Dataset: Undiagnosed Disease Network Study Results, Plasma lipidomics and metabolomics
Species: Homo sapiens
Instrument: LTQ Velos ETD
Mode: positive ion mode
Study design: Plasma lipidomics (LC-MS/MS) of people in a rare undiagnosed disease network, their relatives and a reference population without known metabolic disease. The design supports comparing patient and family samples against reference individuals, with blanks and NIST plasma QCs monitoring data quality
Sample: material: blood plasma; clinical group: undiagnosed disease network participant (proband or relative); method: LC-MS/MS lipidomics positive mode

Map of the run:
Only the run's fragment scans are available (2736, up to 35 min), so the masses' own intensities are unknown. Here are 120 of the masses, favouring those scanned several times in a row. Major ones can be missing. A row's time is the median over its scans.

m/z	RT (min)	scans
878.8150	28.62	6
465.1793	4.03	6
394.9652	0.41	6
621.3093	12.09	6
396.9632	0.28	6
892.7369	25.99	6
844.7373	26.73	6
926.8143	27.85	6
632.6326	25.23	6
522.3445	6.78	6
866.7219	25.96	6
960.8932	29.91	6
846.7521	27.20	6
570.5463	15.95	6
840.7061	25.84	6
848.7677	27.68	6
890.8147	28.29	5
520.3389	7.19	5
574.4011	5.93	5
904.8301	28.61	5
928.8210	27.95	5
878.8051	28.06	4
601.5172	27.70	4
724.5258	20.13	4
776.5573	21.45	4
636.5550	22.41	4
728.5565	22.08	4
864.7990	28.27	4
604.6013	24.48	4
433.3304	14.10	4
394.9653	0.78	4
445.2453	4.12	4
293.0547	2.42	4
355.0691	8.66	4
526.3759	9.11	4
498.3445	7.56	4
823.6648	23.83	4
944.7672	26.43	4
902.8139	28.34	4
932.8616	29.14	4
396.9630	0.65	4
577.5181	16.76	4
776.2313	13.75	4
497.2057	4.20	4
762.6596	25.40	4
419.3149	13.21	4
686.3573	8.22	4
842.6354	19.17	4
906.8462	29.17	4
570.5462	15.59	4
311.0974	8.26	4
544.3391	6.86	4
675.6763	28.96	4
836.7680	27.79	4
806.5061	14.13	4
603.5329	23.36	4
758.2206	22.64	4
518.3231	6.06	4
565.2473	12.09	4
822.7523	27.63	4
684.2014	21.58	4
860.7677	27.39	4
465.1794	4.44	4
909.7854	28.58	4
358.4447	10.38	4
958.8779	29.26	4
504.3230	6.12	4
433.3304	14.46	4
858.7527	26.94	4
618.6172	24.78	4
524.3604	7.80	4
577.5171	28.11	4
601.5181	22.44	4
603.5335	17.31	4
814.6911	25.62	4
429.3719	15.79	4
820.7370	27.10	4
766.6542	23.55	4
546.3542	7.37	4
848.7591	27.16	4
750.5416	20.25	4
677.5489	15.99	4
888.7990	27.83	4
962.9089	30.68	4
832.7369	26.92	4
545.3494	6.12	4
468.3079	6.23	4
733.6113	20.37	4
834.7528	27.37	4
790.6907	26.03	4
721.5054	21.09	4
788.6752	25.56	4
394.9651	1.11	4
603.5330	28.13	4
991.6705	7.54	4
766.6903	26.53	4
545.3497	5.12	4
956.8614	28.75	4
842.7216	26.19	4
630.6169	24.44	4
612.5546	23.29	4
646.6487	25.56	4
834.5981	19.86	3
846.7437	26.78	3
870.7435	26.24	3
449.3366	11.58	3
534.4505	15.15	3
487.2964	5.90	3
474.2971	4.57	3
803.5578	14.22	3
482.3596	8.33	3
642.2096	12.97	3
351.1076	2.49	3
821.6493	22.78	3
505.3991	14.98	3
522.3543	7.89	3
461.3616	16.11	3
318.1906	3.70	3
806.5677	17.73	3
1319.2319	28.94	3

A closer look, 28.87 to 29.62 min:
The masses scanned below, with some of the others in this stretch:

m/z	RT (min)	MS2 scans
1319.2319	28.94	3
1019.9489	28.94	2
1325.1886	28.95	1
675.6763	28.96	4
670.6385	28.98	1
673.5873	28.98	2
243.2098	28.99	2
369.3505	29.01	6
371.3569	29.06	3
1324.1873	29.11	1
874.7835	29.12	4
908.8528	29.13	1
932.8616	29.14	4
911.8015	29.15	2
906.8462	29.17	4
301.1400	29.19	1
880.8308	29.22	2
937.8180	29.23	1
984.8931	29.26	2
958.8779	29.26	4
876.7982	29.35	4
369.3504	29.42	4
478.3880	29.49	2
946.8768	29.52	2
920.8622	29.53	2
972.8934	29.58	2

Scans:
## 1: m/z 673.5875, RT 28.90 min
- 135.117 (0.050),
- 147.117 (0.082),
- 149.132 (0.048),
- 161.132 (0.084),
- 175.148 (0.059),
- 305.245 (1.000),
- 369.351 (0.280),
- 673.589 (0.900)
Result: Ion C45H78NaO2+, likely [M+Na]+ of C45H78O2; structure open. (p = 0.97).
Annotated peaks: m/z 135.117 C10H15+; m/z 147.117 C11H15+; m/z 149.132 C11H17+; m/z 161.132 C12H17+; m/z 175.148 C13H19+; m/z 305.245 C18H34NaO2+; m/z 369.351 C27H45+; m/z 673.589 C45H78NaO2+ (precursor)

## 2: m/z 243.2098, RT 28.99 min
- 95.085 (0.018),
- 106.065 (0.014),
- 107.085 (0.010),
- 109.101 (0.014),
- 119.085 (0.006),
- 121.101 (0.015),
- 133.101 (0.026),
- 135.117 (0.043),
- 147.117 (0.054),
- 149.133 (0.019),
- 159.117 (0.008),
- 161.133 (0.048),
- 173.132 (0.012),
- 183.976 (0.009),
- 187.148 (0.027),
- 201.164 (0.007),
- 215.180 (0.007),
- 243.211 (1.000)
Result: Composition C18H27+; not identified further. (p = 1.00).
Annotated peaks: m/z 95.085 C7H11+; m/z 107.085 C8H11+; m/z 109.101 C8H13+; m/z 119.085 C9H11+; m/z 121.101 C9H13+; m/z 133.101 C10H13+; m/z 135.117 C10H15+; m/z 147.117 C11H15+ (loss of C7H12); m/z 149.133 C11H17+ (loss of C7H10); m/z 159.117 C12H15+ (loss of C6H12); m/z 161.133 C12H17+ (loss of C6H10); m/z 173.132 C13H17+ (loss of C5H10); m/z 187.148 C14H19+ (loss of C4H8); m/z 201.164 C15H21+ (loss of C3H6); m/z 215.180 C16H23+ (loss of C2H4); m/z 243.211 C18H27+ (precursor)

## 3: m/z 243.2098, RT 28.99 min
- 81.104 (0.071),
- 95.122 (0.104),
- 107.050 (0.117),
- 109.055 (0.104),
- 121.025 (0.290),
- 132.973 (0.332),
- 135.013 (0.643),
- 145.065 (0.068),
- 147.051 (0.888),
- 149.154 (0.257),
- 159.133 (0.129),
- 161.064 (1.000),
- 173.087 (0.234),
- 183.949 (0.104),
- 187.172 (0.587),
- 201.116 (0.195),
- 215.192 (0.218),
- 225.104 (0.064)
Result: Composition C18H27+; not identified further. This scan alone may not settle the call. Much of the strong signal is not assigned to this ion.

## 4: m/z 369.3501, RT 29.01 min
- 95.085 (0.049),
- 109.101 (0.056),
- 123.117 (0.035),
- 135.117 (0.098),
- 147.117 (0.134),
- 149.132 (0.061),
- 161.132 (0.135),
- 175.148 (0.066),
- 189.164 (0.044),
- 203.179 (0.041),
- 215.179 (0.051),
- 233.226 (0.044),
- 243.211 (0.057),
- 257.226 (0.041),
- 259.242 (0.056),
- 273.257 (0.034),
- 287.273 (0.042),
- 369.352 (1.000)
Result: Composition C27H45+; not identified further. (p = 1.00).
Annotated peaks: m/z 95.085 C7H11+; m/z 109.101 C8H13+; m/z 123.117 C9H15+; m/z 135.117 C10H15+; m/z 147.117 C11H15+; m/z 149.132 C11H17+; m/z 161.132 C12H17+; m/z 175.148 C13H19+; m/z 189.164 C14H21+; m/z 203.179 C15H23+; m/z 215.179 C16H23+; m/z 233.226 C17H29+; m/z 243.211 C18H27+; m/z 257.226 C19H29+; m/z 259.242 C19H31+; m/z 273.257 C20H33+ (loss of C7H12); m/z 287.273 C21H35+ (loss of C6H10); m/z 369.352 C27H45+ (precursor)

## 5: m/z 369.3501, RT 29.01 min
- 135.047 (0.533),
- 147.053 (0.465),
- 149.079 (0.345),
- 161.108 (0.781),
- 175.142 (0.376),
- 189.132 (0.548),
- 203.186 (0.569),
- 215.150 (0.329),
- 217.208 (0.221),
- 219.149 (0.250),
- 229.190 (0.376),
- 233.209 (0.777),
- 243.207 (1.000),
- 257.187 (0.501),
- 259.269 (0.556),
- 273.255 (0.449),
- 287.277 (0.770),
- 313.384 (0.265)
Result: Best ion formula, uncertain: C27H45+. This scan alone may not settle the call. Much of the strong signal is not assigned to this ion.

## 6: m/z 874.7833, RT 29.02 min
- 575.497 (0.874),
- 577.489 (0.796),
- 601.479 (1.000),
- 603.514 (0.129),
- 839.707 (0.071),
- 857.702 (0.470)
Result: Best ion formula, uncertain: C55H104NO6+. Much of the strong signal is not assigned to this ion.

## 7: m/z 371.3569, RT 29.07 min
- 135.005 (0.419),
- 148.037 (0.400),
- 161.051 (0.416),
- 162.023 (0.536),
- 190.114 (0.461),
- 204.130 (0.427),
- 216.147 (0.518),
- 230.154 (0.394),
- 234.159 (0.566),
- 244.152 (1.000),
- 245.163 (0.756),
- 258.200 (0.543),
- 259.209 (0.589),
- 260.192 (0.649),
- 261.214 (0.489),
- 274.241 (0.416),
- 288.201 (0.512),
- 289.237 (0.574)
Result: Best ion formula, uncertain: C27H45+. The selected precursor is its M+2 isotope peak.

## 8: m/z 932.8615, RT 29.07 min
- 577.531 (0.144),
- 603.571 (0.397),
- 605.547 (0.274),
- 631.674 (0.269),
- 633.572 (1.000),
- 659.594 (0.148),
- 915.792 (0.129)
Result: [M+NH4]+ of TG 56:2, C59H110O6 (rule-based lipid annotation). Sum composition; the individual chains are not resolved.
Annotated peaks: m/z 603.571 C40H75O3+; m/z 631.674 C44H87O+

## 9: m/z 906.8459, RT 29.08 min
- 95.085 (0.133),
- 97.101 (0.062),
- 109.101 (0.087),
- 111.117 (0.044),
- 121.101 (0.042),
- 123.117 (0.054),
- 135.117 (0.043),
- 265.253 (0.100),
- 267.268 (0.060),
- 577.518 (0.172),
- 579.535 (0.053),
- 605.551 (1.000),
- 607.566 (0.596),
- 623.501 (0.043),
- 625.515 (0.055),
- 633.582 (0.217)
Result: Lipid: TG 54:1 (C57H108O6, [M+NH4]+).
Annotated peaks: m/z 95.085 C7H11+; m/z 97.101 C7H13+; m/z 109.101 C8H13+; m/z 111.117 C8H15+; m/z 121.101 C9H13+; m/z 123.117 C9H15+; m/z 135.117 C10H15+; m/z 265.253 C18H33O+; m/z 267.268 C18H35O+; m/z 577.518 C37H69O4+; m/z 579.535 C37H71O4+; m/z 605.551 C39H73O4+; m/z 607.566 C39H75O4+; m/z 633.582 C41H77O4+

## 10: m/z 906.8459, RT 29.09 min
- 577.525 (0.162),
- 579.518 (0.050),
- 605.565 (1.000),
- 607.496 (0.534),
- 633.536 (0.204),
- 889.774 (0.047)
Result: Best ion formula, uncertain: C57H112NO6+. Much of the strong signal is not assigned to this ion.

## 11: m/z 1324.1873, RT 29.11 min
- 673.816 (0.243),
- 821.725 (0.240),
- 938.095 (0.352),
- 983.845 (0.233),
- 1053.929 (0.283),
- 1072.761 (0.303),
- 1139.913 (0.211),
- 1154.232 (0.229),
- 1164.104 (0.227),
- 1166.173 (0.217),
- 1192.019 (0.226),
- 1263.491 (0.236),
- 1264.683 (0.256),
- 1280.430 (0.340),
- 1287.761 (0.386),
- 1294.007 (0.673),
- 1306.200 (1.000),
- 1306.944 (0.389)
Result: Composition C90H156NaO4+; not identified further. This ion alone may not settle the call.

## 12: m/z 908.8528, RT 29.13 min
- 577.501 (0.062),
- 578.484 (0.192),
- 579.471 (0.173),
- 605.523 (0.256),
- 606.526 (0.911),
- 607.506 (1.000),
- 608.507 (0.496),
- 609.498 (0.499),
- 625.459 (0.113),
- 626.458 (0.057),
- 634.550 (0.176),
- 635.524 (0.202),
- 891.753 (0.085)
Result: Best ion formula, uncertain: C57H112NO6+. The selected precursor is its M+2 isotope peak.

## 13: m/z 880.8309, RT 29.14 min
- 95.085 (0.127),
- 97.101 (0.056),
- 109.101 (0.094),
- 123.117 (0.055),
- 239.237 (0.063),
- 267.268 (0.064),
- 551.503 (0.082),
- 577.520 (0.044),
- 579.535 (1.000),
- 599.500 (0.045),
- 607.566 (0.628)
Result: triacylglycerol; TG 52:0; C55H106O6; [M+NH4]+. Sum composition; the individual chains are not resolved.
Annotated peaks: m/z 95.085 C7H11+; m/z 97.101 C7H13+; m/z 109.101 C8H13+; m/z 123.117 C9H15+; m/z 239.237 C16H31O+; m/z 267.268 C18H35O+; m/z 551.503 C35H67O4+; m/z 579.535 C37H71O4+; m/z 607.566 C39H75O4+

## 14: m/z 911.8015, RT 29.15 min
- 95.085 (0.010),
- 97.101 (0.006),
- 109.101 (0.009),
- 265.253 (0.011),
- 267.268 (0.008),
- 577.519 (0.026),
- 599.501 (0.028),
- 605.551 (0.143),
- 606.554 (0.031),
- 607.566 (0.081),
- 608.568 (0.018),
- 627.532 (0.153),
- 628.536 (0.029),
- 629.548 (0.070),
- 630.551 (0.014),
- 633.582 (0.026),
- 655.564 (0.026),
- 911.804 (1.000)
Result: Appears at about the same time as scan 9, and the two masses fit one molecule, C57H108O6, as [M+NH4]+ there and [M+Na]+ here. The ion is then C57H108NaO6+.
Annotated peaks: m/z 95.085 C7H11+; m/z 97.101 C7H13+; m/z 109.101 C8H13+; m/z 265.253 C18H33O+; m/z 267.268 C18H35O+; m/z 599.501 C37H68NaO4+; m/z 605.551 C39H73O4+; m/z 607.566 C39H75O4+; m/z 627.532 C39H72NaO4+; m/z 633.582 C41H77O4+; m/z 655.564 C41H76NaO4+; m/z 911.804 C57H108NaO6+ (precursor)

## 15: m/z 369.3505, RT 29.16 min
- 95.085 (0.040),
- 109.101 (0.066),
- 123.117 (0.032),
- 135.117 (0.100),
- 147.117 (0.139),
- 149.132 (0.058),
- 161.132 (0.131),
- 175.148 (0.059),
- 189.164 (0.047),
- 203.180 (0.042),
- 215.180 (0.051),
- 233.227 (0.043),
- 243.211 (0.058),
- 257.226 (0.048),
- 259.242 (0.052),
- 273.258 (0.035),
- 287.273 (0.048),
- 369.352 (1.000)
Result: Composition C27H45+; not identified further. (p = 1.00).
Annotated peaks: m/z 95.085 C7H11+; m/z 109.101 C8H13+; m/z 123.117 C9H15+; m/z 135.117 C10H15+; m/z 147.117 C11H15+; m/z 149.132 C11H17+; m/z 161.132 C12H17+; m/z 175.148 C13H19+; m/z 189.164 C14H21+; m/z 203.180 C15H23+; m/z 215.180 C16H23+; m/z 233.227 C17H29+; m/z 243.211 C18H27+; m/z 257.226 C19H29+; m/z 259.242 C19H31+; m/z 273.258 C20H33+ (loss of C7H12); m/z 287.273 C21H35+ (loss of C6H10); m/z 369.352 C27H45+ (precursor)

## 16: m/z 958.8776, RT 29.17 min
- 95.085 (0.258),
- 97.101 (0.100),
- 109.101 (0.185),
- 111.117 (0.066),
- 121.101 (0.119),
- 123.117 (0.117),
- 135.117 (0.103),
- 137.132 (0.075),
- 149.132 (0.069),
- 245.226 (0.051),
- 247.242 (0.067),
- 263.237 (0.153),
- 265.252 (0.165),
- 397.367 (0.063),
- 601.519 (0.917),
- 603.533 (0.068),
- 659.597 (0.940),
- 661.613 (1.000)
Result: triacylglycerol; TG 58:3; C61H112O6; [M+NH4]+. Sum composition; the individual chains are not resolved.
Annotated peaks: m/z 95.085 C7H11+; m/z 97.101 C7H13+; m/z 109.101 C8H13+; m/z 111.117 C8H15+; m/z 121.101 C9H13+; m/z 123.117 C9H15+; m/z 135.117 C10H15+; m/z 137.132 C10H17+; m/z 149.132 C11H17+; m/z 245.226 C18H29+; m/z 247.242 C18H31+; m/z 263.237 C18H31O+; m/z 265.252 C18H33O+; m/z 397.367 C25H49O3+; m/z 601.519 C39H69O4+; m/z 603.533 C39H71O4+; m/z 659.597 C43H79O4+; m/z 661.613 C43H81O4+

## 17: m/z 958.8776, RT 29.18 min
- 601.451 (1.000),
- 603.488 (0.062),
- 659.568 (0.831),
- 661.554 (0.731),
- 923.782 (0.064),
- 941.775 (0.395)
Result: Best ion formula, uncertain: C61H116NO6+. Much of the strong signal is not assigned to this ion.

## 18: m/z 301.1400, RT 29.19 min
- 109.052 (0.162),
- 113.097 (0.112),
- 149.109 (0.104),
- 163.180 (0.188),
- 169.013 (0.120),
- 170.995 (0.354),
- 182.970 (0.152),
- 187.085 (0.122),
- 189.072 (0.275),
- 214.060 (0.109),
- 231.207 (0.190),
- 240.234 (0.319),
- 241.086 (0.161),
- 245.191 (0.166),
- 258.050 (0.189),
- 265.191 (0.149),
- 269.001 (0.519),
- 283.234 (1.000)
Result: Best ion formula, uncertain: C16H22NaO4+. This scan alone may not settle the call. Much of the strong signal is not assigned to this ion.

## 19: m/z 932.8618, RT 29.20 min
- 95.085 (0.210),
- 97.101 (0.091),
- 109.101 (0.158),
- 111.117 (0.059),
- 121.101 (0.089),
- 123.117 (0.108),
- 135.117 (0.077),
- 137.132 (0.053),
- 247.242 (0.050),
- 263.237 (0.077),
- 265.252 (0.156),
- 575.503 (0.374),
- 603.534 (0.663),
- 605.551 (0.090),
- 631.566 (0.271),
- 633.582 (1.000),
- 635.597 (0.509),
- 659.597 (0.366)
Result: Lipid: TG 56:2 (C59H110O6, [M+NH4]+). Only the total of carbons and double bonds is known.
Annotated peaks: m/z 95.085 C7H11+; m/z 97.101 C7H13+; m/z 109.101 C8H13+; m/z 111.117 C8H15+; m/z 121.101 C9H13+; m/z 123.117 C9H15+; m/z 135.117 C10H15+; m/z 137.132 C10H17+; m/z 247.242 C18H31+; m/z 263.237 C18H31O+; m/z 265.252 C18H33O+; m/z 575.503 C37H67O4+; m/z 603.534 C39H71O4+; m/z 605.551 C39H73O4+; m/z 631.566 C41H75O4+; m/z 633.582 C41H77O4+; m/z 635.597 C41H79O4+; m/z 659.597 C43H79O4+

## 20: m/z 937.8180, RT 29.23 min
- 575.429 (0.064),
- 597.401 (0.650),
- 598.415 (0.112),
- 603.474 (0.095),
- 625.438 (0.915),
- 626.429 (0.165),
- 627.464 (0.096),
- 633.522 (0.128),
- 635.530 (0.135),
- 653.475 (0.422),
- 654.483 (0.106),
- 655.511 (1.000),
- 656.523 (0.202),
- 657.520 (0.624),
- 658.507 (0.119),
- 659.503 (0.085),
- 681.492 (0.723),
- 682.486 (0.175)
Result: Best ion formula, uncertain: C59H110NaO6+. This scan alone may not settle the call. Much of the strong signal is not assigned to this ion.

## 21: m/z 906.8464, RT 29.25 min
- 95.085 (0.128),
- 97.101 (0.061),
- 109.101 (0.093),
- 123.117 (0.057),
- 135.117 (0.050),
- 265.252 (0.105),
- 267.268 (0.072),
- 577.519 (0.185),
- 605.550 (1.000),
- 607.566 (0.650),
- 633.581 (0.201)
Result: [M+NH4]+ of TG 54:1, C57H108O6 (rule-based lipid annotation).
Annotated peaks: m/z 95.085 C7H11+; m/z 97.101 C7H13+; m/z 109.101 C8H13+; m/z 123.117 C9H15+; m/z 135.117 C10H15+; m/z 265.252 C18H33O+; m/z 267.268 C18H35O+; m/z 577.519 C37H69O4+; m/z 605.550 C39H73O4+; m/z 607.566 C39H75O4+; m/z 633.581 C41H77O4+

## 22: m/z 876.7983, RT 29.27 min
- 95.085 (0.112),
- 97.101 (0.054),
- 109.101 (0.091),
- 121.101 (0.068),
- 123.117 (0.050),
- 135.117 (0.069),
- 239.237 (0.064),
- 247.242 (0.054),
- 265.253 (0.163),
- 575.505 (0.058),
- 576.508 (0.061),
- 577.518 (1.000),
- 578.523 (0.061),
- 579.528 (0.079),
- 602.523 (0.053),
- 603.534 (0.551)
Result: Lipid: TG 52:2 (C55H102O6, [M+NH4]+). Only the total of carbons and double bonds is known.
Annotated peaks: m/z 95.085 C7H11+; m/z 97.101 C7H13+; m/z 109.101 C8H13+; m/z 121.101 C9H13+; m/z 123.117 C9H15+; m/z 135.117 C10H15+; m/z 239.237 C16H31O+; m/z 247.242 C18H31+; m/z 265.253 C18H33O+; m/z 575.505 C37H67O4+; m/z 577.518 C37H69O4+; m/z 603.534 C39H71O4+

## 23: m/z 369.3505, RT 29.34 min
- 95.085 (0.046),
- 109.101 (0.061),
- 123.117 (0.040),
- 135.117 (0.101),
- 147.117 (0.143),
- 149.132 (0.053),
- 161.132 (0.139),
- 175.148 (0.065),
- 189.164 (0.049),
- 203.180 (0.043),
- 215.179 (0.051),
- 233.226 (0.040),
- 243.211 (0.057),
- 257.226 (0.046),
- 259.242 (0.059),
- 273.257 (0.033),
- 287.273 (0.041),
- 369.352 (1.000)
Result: Composition C27H45+; not identified further. (p = 1.00). Likely class: Steroids and steroid derivatives.
Annotated peaks: m/z 95.085 C7H11+; m/z 109.101 C8H13+; m/z 123.117 C9H15+; m/z 135.117 C10H15+; m/z 147.117 C11H15+; m/z 149.132 C11H17+; m/z 161.132 C12H17+; m/z 175.148 C13H19+; m/z 189.164 C14H21+; m/z 203.180 C15H23+; m/z 215.179 C16H23+; m/z 233.226 C17H29+; m/z 243.211 C18H27+; m/z 257.226 C19H29+; m/z 259.242 C19H31+; m/z 273.257 C20H33+ (loss of C7H12); m/z 287.273 C21H35+ (loss of C6H10); m/z 369.352 C27H45+ (precursor)

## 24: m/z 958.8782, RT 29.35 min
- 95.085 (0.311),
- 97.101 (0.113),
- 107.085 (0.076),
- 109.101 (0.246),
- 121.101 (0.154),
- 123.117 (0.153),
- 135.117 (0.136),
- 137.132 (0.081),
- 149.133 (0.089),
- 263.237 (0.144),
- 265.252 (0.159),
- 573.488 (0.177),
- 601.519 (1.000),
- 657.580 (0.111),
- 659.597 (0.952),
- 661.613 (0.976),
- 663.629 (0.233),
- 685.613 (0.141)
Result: [M+NH4]+ of TG 58:3, C61H112O6 (rule-based lipid annotation). Only the total of carbons and double bonds is known.
Annotated peaks: m/z 95.085 C7H11+; m/z 97.101 C7H13+; m/z 107.085 C8H11+; m/z 109.101 C8H13+; m/z 121.101 C9H13+; m/z 123.117 C9H15+; m/z 135.117 C10H15+; m/z 137.132 C10H17+; m/z 149.133 C11H17+; m/z 263.237 C18H31O+; m/z 265.252 C18H33O+; m/z 573.488 C37H65O4+; m/z 601.519 C39H69O4+; m/z 657.580 C43H77O4+; m/z 659.597 C43H79O4+; m/z 661.613 C43H81O4+; m/z 663.629 C43H83O4+; m/z 685.613 C45H81O4+

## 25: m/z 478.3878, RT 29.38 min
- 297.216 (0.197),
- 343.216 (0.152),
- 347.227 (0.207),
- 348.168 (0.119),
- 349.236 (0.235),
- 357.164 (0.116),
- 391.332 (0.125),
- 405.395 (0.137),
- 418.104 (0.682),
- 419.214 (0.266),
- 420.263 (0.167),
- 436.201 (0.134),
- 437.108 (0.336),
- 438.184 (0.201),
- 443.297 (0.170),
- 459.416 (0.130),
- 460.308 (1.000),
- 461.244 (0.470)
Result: Best ion formula, uncertain: C29H52NO4+. Much of the strong signal is not assigned to this ion.

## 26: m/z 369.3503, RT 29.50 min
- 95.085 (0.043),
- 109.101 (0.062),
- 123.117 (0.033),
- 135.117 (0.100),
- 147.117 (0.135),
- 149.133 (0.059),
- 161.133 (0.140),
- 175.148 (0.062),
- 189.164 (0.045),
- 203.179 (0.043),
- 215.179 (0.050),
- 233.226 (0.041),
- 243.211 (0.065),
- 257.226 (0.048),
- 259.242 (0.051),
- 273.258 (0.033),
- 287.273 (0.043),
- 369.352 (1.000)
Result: Composition C27H45+; not identified further. (p = 1.00). Likely class: Steroids and steroid derivatives.
Annotated peaks: m/z 95.085 C7H11+; m/z 109.101 C8H13+; m/z 123.117 C9H15+; m/z 135.117 C10H15+; m/z 147.117 C11H15+; m/z 149.133 C11H17+; m/z 161.133 C12H17+; m/z 175.148 C13H19+; m/z 189.164 C14H21+; m/z 203.179 C15H23+; m/z 215.179 C16H23+; m/z 233.226 C17H29+; m/z 243.211 C18H27+; m/z 257.226 C19H29+; m/z 259.242 C19H31+; m/z 273.258 C20H33+ (loss of C7H12); m/z 287.273 C21H35+ (loss of C6H10); m/z 369.352 C27H45+ (precursor)

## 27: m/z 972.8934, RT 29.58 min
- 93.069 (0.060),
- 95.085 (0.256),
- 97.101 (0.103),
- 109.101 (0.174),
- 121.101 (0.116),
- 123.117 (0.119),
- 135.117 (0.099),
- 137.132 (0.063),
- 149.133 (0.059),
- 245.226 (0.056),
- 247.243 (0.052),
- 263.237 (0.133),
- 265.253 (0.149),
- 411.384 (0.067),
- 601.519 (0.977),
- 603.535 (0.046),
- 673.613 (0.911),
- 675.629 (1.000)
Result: [M+NH4]+ of TG 59:3, C62H114O6 (rule-based lipid annotation).
Annotated peaks: m/z 93.069 C7H9+; m/z 95.085 C7H11+; m/z 97.101 C7H13+; m/z 109.101 C8H13+; m/z 121.101 C9H13+; m/z 123.117 C9H15+; m/z 135.117 C10H15+; m/z 137.132 C10H17+; m/z 149.133 C11H17+; m/z 245.226 C18H29+; m/z 247.243 C18H31+; m/z 263.237 C18H31O+; m/z 265.253 C18H33O+; m/z 411.384 C26H51O3+; m/z 601.519 C39H69O4+; m/z 603.535 C39H71O4+; m/z 673.613 C44H81O4+; m/z 675.629 C44H83O4+

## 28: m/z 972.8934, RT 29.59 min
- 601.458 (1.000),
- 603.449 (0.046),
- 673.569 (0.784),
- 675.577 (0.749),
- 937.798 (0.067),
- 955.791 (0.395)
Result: Best ion formula, uncertain: C62H118NO6+.

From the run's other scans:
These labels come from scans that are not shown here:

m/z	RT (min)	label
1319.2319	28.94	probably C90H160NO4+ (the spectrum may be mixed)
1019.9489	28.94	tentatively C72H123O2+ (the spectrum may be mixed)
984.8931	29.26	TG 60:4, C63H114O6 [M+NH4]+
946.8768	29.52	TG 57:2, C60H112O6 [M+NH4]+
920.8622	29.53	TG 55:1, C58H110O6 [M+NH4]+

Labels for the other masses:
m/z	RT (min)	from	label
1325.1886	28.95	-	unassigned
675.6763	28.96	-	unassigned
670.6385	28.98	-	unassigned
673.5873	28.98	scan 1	probably C45H78O2 [M+Na]+
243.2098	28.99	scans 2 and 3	C18H27+
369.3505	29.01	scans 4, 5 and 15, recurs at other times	C27H45+ (perhaps background, or a peak's tail)
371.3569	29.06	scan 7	perhaps an isotope peak of C27H45+
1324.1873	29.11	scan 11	probably C90H156NaO4+
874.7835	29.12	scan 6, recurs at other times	tentatively C55H104NO6+ (the spectrum may be mixed) (perhaps background, or a peak's tail)
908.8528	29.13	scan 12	perhaps an isotope peak of C57H112NO6+
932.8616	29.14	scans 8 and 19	TG 56:2, C59H110O6 [M+NH4]+
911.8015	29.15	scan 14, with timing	probably [M+Na]+ of the molecule that gives 906.8462 (TG 54:1)
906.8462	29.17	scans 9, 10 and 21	TG 54:1, C57H108O6 [M+NH4]+
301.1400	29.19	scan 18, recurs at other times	tentatively C16H22NaO4+ (the spectrum may be mixed) (perhaps background, or a peak's tail)
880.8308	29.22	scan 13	TG 52:0, C55H106O6 [M+NH4]+
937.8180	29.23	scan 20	tentatively C59H110NaO6+ (the spectrum may be mixed)
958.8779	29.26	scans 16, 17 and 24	TG 58:3, C61H112O6 [M+NH4]+
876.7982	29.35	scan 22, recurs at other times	TG 52:2, C55H102O6 [M+NH4]+ (perhaps background, or a peak's tail)
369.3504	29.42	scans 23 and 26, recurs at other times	C27H45+ (perhaps background, or a peak's tail)
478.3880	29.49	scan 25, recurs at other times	tentatively C29H52NO4+ (the spectrum may be mixed) (perhaps background, or a peak's tail)
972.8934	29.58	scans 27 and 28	TG 59:3, C62H114O6 [M+NH4]+

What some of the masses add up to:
- At 29.17 min, 2 masses probably come from one molecule, TG 54:1 (C57H108O6): 906.8462 [M+NH4]+ and 911.8015 [M+Na]+.